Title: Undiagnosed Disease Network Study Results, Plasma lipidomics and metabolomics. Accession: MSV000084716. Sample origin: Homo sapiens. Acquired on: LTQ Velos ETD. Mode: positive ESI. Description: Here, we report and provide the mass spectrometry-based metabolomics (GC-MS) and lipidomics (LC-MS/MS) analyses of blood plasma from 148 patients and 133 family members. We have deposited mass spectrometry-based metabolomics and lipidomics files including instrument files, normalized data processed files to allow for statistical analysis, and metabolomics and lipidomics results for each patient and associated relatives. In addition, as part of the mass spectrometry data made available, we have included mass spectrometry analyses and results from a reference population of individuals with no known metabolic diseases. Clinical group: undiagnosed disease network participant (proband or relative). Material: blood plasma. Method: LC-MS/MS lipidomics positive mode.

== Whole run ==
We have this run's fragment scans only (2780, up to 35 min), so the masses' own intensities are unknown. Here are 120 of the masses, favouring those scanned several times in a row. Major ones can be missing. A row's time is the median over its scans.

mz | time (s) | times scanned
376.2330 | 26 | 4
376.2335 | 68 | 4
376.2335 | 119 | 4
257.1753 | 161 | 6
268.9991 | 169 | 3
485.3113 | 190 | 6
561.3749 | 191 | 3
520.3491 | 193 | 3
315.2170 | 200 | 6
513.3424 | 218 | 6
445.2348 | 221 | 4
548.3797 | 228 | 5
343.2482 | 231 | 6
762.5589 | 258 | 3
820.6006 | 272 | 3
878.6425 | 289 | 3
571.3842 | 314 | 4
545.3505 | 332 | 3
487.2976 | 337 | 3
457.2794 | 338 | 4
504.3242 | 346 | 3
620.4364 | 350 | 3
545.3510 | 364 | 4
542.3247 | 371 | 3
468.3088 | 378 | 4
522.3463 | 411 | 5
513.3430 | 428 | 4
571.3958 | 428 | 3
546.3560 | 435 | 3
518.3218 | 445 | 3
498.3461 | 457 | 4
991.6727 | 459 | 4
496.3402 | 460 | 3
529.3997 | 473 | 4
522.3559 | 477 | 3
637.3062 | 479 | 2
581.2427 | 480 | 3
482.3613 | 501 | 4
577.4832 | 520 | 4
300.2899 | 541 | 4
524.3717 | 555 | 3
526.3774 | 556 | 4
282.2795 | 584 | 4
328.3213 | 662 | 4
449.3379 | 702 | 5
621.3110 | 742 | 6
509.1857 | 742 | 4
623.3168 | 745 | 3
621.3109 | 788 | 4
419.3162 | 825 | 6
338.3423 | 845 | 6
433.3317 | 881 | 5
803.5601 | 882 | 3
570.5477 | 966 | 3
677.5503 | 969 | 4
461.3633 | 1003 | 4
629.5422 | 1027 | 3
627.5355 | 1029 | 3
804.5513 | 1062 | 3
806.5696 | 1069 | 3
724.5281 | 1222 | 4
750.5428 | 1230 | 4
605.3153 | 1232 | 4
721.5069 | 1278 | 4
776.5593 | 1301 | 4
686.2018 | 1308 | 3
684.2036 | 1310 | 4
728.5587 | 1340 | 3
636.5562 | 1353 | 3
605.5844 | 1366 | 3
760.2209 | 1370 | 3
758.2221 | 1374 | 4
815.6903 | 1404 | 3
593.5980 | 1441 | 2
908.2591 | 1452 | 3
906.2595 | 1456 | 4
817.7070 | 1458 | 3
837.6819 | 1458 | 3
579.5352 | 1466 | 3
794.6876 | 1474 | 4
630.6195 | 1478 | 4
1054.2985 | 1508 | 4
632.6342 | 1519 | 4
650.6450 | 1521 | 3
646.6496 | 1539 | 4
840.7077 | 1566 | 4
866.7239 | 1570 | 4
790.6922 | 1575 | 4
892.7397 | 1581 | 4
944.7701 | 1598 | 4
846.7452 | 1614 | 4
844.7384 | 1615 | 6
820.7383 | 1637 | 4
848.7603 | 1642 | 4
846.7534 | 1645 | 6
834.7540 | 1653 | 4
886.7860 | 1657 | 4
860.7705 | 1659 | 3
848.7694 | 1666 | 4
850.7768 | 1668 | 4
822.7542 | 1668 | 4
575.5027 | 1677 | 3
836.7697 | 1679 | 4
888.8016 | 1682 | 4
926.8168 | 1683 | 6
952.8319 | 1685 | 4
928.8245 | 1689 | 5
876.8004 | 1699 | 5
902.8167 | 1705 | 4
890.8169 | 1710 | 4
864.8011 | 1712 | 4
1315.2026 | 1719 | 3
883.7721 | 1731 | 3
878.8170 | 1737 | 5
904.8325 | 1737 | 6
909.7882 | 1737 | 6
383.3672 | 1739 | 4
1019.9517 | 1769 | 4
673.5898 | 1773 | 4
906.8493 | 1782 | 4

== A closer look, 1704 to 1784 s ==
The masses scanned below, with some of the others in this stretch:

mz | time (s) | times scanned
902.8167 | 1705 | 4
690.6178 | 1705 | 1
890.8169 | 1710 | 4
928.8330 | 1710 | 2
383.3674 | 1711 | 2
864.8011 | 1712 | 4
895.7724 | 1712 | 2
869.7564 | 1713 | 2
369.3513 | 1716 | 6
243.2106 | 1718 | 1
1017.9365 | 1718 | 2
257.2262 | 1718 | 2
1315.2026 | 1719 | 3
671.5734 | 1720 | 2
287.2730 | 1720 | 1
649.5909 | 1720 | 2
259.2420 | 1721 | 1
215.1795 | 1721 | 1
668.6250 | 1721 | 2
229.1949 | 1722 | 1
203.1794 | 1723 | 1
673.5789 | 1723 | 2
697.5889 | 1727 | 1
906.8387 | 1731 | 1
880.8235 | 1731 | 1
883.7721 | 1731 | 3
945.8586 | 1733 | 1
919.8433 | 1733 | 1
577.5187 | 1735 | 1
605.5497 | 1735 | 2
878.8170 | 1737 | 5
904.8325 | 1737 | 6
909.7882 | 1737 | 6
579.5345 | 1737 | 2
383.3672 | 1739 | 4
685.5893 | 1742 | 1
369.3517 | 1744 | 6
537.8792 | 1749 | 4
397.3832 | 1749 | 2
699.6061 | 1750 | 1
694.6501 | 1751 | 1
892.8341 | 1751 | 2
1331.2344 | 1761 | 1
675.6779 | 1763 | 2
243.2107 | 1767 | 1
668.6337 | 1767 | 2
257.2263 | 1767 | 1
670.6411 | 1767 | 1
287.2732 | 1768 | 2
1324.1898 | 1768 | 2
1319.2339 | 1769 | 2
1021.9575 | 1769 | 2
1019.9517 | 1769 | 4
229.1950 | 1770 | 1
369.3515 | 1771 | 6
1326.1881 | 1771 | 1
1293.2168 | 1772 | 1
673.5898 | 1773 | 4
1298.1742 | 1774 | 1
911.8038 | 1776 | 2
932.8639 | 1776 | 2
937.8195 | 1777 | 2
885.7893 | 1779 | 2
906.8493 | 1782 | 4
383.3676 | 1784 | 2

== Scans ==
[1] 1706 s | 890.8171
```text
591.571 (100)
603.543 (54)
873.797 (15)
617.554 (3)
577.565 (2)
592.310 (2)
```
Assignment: Ion formula probably C56H108NO6+. A better scan would help confirm this. Confidence 0.80.
Peak formulas, by exact mass:
- m/z 591.571 C39H75O3+

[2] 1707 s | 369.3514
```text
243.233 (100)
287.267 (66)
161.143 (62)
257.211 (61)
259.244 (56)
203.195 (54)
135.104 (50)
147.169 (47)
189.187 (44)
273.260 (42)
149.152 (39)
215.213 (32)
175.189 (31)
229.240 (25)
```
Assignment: Composition C27H45+; not identified further. A better scan would help confirm this. Some main peaks are unassigned, so the spectrum may be mixed.

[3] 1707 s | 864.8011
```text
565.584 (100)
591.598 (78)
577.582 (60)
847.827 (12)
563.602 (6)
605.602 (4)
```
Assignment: Composition C54H106NO6+; not identified further. Confidence 0.97. Class: Glycerolipids. A better scan would help confirm this.

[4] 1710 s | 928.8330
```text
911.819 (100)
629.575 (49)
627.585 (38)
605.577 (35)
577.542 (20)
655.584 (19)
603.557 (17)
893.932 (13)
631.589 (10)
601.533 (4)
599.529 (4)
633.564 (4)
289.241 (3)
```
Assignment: Ion formula probably C59H110NO6+.

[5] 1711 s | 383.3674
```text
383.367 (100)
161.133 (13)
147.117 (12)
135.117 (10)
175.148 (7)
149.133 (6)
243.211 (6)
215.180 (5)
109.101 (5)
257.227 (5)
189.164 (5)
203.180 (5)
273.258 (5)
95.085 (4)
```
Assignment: Composition C28H47+; not identified further. Confidence 1.00. Class: Steroids and steroid derivatives.
Peak formulas, by exact mass:
- m/z 95.085 C7H11+
- m/z 109.101 C8H13+
- m/z 135.117 C10H15+
- m/z 147.117 C11H15+
- m/z 149.133 C11H17+
- m/z 161.133 C12H17+
- m/z 175.148 C13H19+
- m/z 189.164 C14H21+
- m/z 203.180 C15H23+
- m/z 215.180 C16H23+
- m/z 243.211 C18H27+
- m/z 257.227 C19H29+
- m/z 273.258 C20H33+
- m/z 383.367 C28H47+ precursor

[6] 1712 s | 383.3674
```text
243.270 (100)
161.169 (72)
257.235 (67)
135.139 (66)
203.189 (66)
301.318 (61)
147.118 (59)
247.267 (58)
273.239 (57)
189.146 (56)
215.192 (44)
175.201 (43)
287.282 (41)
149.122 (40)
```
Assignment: Composition C28H47+; not identified further. A better scan would help confirm this. Some main peaks are unassigned, so the spectrum may be mixed.

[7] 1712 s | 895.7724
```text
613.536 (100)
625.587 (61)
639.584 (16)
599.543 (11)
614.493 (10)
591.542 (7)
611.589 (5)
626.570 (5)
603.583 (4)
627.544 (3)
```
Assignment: Composition C56H104NaO6+; not identified further. A better scan would help confirm this.

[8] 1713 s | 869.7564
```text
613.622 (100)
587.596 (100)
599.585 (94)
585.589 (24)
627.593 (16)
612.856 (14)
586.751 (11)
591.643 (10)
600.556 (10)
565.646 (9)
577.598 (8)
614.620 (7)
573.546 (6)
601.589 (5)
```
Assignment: Composition C54H102NaO6+; not identified further. A better scan would help confirm this.

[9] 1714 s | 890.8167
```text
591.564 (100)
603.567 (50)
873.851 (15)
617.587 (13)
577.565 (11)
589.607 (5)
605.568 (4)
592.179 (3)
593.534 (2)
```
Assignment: Ion formula probably C56H108NO6+. A better scan would help confirm this.

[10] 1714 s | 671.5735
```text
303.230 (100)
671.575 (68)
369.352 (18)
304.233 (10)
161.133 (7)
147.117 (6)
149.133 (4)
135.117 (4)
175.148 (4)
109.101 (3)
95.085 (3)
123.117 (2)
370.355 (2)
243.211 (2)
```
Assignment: A weak lead: CE 18:2, C45H76O2, [M+Na]+. Confidence 0.57.
Peak formulas, by exact mass:
- m/z 135.117 C10H15+
- m/z 147.117 C11H15+
- m/z 149.133 C11H17+
- m/z 161.133 C12H17+
- m/z 303.230 C18H32NaO2+
- m/z 369.352 C27H45+
- m/z 671.575 C45H76NaO2+ precursor

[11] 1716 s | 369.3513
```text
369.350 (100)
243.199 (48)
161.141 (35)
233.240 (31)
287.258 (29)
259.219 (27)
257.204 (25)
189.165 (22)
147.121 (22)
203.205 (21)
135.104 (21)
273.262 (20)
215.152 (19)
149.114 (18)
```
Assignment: Composition C27H45+; not identified further. A better scan would help confirm this. Some main peaks are unassigned, so the spectrum may be mixed.

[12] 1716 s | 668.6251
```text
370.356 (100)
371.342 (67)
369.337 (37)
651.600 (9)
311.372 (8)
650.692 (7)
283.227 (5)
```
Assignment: Ion formula probably C45H80NO2+. What was isolated is the M+2 isotope of that ion.

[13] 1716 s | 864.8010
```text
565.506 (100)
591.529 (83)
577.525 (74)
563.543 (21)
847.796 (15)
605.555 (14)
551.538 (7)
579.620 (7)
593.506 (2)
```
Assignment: Composition C54H106NO6+; not identified further.

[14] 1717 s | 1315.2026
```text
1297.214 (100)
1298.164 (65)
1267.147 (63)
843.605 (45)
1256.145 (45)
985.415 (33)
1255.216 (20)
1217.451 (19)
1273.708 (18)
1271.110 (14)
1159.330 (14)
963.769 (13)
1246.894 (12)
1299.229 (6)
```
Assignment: Composition C90H156NO4+; not identified further. Another ion of the same compound would help confirm this.

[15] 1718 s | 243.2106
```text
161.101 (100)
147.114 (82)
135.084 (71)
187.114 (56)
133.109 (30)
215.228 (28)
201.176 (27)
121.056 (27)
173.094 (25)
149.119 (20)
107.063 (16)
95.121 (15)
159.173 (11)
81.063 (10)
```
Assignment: Composition C18H27+; not identified further. A better scan would help confirm this. Some main peaks are unassigned, so the spectrum may be mixed.

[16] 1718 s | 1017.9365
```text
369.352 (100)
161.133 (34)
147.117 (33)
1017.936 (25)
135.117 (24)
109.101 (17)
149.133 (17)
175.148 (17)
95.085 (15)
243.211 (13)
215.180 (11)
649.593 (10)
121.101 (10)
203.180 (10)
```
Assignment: Low-mass fragments fit 161.133 C12H17+, 149.133 C11H17+, 147.117 C11H15+, 135.117 C10H15+, 121.101 C9H13+, 109.101 C8H13+, 95.085 C7H11+. No confident formula. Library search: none.

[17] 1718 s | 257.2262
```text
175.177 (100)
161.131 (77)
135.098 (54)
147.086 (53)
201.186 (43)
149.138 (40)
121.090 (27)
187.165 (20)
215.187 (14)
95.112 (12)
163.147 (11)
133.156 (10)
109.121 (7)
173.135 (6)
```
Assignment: Composition C19H29+; not identified further. A better scan would help confirm this. Some main peaks are unassigned, so the spectrum may be mixed.

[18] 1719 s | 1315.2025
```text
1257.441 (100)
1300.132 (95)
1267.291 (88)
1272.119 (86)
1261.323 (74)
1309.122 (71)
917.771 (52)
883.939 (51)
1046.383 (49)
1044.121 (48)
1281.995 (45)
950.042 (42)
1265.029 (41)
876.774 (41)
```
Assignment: Ion formula probably C90H156NO4+. Another ion of the same compound would help confirm this. Some main peaks are unassigned, so the spectrum may be mixed.

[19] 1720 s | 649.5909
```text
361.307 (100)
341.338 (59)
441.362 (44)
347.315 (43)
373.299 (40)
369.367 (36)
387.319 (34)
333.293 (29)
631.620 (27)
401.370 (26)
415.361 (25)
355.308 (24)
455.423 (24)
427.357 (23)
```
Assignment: Elutes with scan 10, and together they fit one molecule, C45H76O2, as [M+Na]+ there and [M+H]+ here. So this ion is probably C45H77O2+.

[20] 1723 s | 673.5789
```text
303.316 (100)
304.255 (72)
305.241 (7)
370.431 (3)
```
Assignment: Ion formula probably C45H76NaO2+. What was isolated is the M+2 isotope of that ion.

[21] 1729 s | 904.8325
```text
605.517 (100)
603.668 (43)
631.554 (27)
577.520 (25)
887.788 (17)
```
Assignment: Composition C57H110NO6+; not identified further. Confidence 0.95. Class: Glycerolipids. A better scan would help confirm this.
Peak formulas, by exact mass:
- m/z 577.520 C37H69O4+
- m/z 605.517 C38H69O5+
- m/z 631.554 C40H73NO4+•

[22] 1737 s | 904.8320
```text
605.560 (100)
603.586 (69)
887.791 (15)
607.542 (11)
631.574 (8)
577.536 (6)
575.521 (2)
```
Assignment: Composition C57H110NO6+; not identified further.

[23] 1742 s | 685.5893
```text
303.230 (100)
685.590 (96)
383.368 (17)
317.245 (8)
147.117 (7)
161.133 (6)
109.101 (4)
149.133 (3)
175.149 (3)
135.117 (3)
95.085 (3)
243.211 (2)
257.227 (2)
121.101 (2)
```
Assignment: [M+Na]+ of C46H78O2; a weak lead is SE 28:1/18:2, CCCCCC=CCC=CCCCCCCCC(=O)OC1CCC2(C)C(=CCC3C2CCC2(C)C(C(C)CCC(C)C(C)C)CCC32)C1 or something close to it. Confidence 0.53. Class: Steroids and steroid derivatives.
Peak formulas, by exact mass:
- m/z 147.117 C11H15+
- m/z 161.133 C12H17+
- m/z 303.230 C18H32NaO2+
- m/z 317.245 C19H34NaO2+
- m/z 383.368 C28H47+
- m/z 685.590 C46H78NaO2+ precursor

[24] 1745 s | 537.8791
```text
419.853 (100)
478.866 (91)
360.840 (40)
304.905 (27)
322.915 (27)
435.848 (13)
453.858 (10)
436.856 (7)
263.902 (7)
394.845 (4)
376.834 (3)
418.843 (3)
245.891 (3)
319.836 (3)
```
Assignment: Reads as inorganic or metal-containing ion. Confidence 0.80.

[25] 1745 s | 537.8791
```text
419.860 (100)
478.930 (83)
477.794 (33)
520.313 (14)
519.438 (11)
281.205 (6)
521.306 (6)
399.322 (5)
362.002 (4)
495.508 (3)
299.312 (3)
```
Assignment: Reads as inorganic or metal-containing ion. A better scan would help confirm this. Confidence 0.78.

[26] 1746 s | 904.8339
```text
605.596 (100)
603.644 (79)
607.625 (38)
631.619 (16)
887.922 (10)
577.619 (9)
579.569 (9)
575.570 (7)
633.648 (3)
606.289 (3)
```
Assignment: Ion formula probably C57H110NO6+. Confidence 0.78.
Peak formulas, by exact mass:
- m/z 579.569 C38H75O3+
- m/z 603.644 C42H83O+

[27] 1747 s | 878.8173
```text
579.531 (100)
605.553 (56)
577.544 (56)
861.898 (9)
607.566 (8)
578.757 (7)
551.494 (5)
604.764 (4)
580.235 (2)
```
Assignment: Composition C55H108NO6+; not identified further. Confidence 1.00. Class: Glycerolipids.
Peak formulas, by exact mass:
- m/z 605.553 C39H73O4+
- m/z 607.566 C39H75O4+

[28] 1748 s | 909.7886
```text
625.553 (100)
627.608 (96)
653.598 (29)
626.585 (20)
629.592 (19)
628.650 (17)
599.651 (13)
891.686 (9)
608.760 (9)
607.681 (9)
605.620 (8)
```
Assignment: Ion C57H106NaO6+, likely [M+Na]+ of C57H106O6; structure open. Confidence 0.89. Class: Glycerolipids. A better scan would help confirm this.
Peak formulas, by exact mass:
- m/z 599.651 C43H83+

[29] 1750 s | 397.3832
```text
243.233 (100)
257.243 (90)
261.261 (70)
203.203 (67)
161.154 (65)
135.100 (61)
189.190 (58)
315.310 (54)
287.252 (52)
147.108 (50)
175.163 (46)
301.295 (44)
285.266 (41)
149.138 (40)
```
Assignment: Ion formula probably C29H49+. Some main peaks are unassigned, so the spectrum may be mixed.

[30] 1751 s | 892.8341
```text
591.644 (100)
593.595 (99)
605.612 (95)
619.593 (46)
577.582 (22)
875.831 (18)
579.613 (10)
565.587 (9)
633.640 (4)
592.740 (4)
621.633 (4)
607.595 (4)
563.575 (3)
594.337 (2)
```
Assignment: Ion formula probably C56H110NO6+. A better scan would help confirm this. Confidence 0.77.
Peak formulas, by exact mass:
- m/z 591.644 C41H83O+

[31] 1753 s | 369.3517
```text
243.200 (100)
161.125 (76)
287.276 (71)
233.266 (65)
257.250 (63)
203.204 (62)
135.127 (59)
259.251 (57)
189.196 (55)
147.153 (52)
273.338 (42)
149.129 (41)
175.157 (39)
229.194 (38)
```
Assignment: Composition C27H45+; not identified further. A better scan would help confirm this. Some main peaks are unassigned, so the spectrum may be mixed.

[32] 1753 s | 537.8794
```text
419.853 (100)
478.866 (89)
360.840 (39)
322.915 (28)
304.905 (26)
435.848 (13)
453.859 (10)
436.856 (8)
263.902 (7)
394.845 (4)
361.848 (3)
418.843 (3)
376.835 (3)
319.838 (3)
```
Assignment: Reads as inorganic or metal-containing ion. Confidence 0.80.

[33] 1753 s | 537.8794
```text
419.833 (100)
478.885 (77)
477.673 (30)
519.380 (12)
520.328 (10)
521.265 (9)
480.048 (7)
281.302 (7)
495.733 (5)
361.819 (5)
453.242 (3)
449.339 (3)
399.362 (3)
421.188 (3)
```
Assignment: Reads as inorganic or metal-containing ion. A better scan would help confirm this. Confidence 0.78.

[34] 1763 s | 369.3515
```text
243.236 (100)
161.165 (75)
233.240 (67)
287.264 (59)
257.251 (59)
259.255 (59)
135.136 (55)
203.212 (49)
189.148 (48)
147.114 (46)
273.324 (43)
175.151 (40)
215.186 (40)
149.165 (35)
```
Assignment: Composition C27H45+; not identified further. A better scan would help confirm this. Some main peaks are unassigned, so the spectrum may be mixed.

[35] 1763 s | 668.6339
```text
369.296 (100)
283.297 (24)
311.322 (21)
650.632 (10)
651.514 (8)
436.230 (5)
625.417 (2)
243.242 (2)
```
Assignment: Composition C45H82NO2+; not identified further. A better scan would help confirm this. Some main peaks are unassigned, so the spectrum may be mixed.

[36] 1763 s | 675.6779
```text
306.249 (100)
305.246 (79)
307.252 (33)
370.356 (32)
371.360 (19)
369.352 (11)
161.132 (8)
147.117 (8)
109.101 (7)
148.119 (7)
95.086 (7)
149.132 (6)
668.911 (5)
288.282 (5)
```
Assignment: Low-mass fragments fit 161.132 C12H17+, 149.132 C11H17+, 147.117 C11H15+, 109.101 C8H13+, 95.086 C7H11+. No confident formula. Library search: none.

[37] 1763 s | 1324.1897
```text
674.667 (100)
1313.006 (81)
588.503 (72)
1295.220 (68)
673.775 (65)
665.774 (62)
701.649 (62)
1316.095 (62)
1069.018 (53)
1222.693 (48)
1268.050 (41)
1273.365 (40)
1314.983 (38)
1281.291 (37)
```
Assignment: Composition C90H156NaO4+; not identified further. Another ion of the same compound would help confirm this. Some main peaks are unassigned, so the spectrum may be mixed.

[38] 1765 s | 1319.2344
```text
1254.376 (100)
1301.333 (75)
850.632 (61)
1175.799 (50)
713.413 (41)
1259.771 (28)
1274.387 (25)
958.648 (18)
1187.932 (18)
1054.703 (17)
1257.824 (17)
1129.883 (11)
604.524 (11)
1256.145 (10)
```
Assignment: Ion formula probably C90H160NO4+. Another ion of the same compound would help confirm this. Some main peaks are unassigned, so the spectrum may be mixed.

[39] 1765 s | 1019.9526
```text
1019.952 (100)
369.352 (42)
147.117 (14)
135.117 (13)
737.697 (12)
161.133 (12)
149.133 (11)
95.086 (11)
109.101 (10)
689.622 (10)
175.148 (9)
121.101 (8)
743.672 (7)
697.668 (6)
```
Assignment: Ion C72H123O2+, likely [M+H]+ of C72H122O2; structure open. A better scan would help confirm this. Confidence 0.71.
Structure candidates for C72H122O2 [M+H]+, most likely first:
- CC(C)CCCC(C)C1CCC2C3CC=C4CC(CCCCCCCCC=CCCCCCCCC(=O)OC5CCC6(C)C(=CCC7C6CCC6(C)C(C(C)CCCC(C)C)CCC76)C5)CCC4(C)C3CCC12C: 25%
- something else: 75%
Peak formulas, by exact mass:
- m/z 95.086 C7H11+
- m/z 109.101 C8H13+
- m/z 121.101 C9H13+
- m/z 135.117 C10H15+
- m/z 147.117 C11H15+
- m/z 149.133 C11H17+
- m/z 161.133 C12H17+
- m/z 175.148 C13H19+
- m/z 369.352 C27H45+
- m/z 689.622 C48H81O2+
- m/z 697.668 C51H85+
- m/z 737.697 C54H89+
- m/z 743.672 C52H87O2+
- m/z 1019.952 C72H123O2+ precursor

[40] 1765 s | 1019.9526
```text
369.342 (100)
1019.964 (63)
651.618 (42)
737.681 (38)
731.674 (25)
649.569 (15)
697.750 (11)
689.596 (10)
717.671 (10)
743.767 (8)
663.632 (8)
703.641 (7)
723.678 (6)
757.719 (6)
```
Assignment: Ion formula probably C72H123O2+. A better scan would help confirm this. Some main peaks are unassigned, so the spectrum may be mixed.

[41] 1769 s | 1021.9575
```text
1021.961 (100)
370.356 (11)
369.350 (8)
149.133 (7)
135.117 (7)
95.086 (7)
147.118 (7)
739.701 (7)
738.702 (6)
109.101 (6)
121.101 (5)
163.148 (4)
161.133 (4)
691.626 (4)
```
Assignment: Ion formula probably C72H123O2+. What was isolated is the M+2 isotope of that ion. Confidence 0.61.

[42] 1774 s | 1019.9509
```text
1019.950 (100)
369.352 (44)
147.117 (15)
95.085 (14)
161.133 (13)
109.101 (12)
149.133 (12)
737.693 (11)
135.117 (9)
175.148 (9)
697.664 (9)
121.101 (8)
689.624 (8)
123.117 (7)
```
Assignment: Ion C72H123O2+, likely [M+H]+ of C72H122O2; structure open. A better scan would help confirm this. Confidence 0.71.
Structure candidates for C72H122O2 [M+H]+, most likely first:
- CC(C)CCCC(C)C1CCC2C3CC=C4CC(CCCCCCCCC=CCCCCCCCC(=O)OC5CCC6(C)C(=CCC7C6CCC6(C)C(C(C)CCCC(C)C)CCC76)C5)CCC4(C)C3CCC12C: 25%
- something else: 75%
Peak formulas, by exact mass:
- m/z 95.085 C7H11+
- m/z 109.101 C8H13+
- m/z 121.101 C9H13+
- m/z 123.117 C9H15+
- m/z 135.117 C10H15+
- m/z 147.117 C11H15+
- m/z 149.133 C11H17+
- m/z 161.133 C12H17+
- m/z 175.148 C13H19+
- m/z 369.352 C27H45+
- m/z 689.624 C48H81O2+
- m/z 697.664 C51H85+
- m/z 737.693 C54H89+
- m/z 1019.950 C72H123O2+ precursor

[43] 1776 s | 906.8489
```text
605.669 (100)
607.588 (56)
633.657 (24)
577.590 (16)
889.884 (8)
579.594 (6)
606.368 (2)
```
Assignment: Ion formula probably C57H112NO6+. A better scan would help confirm this.

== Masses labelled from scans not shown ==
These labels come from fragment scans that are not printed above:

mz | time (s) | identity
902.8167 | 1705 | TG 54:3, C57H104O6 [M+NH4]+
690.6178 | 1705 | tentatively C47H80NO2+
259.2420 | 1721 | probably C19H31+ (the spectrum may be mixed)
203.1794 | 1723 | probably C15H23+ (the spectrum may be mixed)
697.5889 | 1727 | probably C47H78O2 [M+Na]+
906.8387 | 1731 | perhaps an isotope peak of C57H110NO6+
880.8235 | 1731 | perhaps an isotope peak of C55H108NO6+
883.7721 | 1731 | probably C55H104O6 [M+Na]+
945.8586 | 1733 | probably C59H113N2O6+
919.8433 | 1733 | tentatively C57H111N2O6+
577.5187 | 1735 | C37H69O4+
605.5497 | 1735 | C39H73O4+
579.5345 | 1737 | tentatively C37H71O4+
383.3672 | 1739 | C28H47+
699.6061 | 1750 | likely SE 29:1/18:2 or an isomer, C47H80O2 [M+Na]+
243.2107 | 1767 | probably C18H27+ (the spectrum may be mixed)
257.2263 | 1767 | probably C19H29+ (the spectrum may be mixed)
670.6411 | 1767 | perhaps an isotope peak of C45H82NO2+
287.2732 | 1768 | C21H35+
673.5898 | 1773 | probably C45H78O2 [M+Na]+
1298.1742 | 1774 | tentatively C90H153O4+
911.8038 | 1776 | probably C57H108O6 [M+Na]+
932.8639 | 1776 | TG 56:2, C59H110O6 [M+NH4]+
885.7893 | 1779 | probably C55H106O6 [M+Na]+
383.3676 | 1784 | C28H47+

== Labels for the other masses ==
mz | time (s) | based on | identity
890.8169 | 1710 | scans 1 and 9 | tentatively C56H108NO6+
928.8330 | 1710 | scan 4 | tentatively C59H110NO6+
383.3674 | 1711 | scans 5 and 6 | C28H47+
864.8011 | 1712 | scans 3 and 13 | probably C54H106NO6+
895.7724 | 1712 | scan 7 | probably C56H104NaO6+
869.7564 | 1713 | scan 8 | probably C54H102NaO6+
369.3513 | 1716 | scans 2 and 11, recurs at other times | probably C27H45+ (the spectrum may be mixed) (perhaps background, or a peak's tail)
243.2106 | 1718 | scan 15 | probably C18H27+ (the spectrum may be mixed)
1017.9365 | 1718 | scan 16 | no label
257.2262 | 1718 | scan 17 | probably C19H29+ (the spectrum may be mixed)
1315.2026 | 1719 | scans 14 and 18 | probably C90H156NO4+
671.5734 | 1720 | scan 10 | tentatively CE 18:2, C45H76O2 [M+Na]+
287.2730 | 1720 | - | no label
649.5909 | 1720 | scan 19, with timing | probably [M+H]+ of the molecule that gives 671.5734 (tentatively CE 18:2)
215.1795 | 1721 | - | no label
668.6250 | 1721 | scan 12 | perhaps an isotope peak of C45H80NO2+
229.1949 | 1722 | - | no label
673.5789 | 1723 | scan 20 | perhaps an isotope peak of C45H76NaO2+
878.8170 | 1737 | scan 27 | C55H108NO6+
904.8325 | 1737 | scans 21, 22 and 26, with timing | probably [M+NH4]+ of the molecule that gives 909.7882 (C57H106O6)
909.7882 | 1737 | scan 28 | probably C57H106O6 [M+Na]+
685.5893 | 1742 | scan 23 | tentatively SE 28:1/18:2 or an isomer, C46H78O2 [M+Na]+
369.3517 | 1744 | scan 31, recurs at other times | probably C27H45+ (the spectrum may be mixed) (perhaps background, or a peak's tail)
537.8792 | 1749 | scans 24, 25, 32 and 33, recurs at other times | probably an inorganic or metal-containing ion (perhaps background, or a peak's tail)
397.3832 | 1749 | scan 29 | tentatively C29H49+ (the spectrum may be mixed)
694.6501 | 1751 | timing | probably [M+NH4]+ of the molecule that gives 699.6061 (likely SE 29:1/18:2 or an isomer)
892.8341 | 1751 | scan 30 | tentatively C56H110NO6+
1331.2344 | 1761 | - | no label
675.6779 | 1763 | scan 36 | no label
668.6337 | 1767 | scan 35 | probably C45H82NO2+ (the spectrum may be mixed)
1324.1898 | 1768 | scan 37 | probably C90H156NaO4+ (the spectrum may be mixed)
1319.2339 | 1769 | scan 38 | tentatively C90H160NO4+ (the spectrum may be mixed)
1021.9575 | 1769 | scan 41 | perhaps an isotope peak of C72H123O2+
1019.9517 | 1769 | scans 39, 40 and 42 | probably C72H122O2 [M+H]+
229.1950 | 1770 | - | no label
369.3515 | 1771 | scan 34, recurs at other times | probably C27H45+ (the spectrum may be mixed) (perhaps background, or a peak's tail)
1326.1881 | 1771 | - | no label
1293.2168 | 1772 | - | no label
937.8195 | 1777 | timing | probably [M+Na]+ of the molecule that gives 932.8639 (TG 56:2)
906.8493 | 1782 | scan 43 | tentatively C57H112NO6+

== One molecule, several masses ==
- At 1720 s, 2 masses probably come from one molecule, tentatively CE 18:2 (C45H76O2): 671.5734 [M+Na]+ and 649.5909 [M+H]+.
- At 1737 s, 2 masses probably come from one molecule, C57H106O6: 909.7882 [M+Na]+ and 904.8325 [M+NH4]+.
- At 1750 s, 2 masses probably come from one molecule, likely SE 29:1/18:2 or an isomer (C47H80O2): 699.6061 [M+Na]+ and 694.6501 [M+NH4]+.
- At 1776 s, 2 masses probably come from one molecule, TG 56:2 (C59H110O6): 932.8639 [M+NH4]+ and 937.8195 [M+Na]+.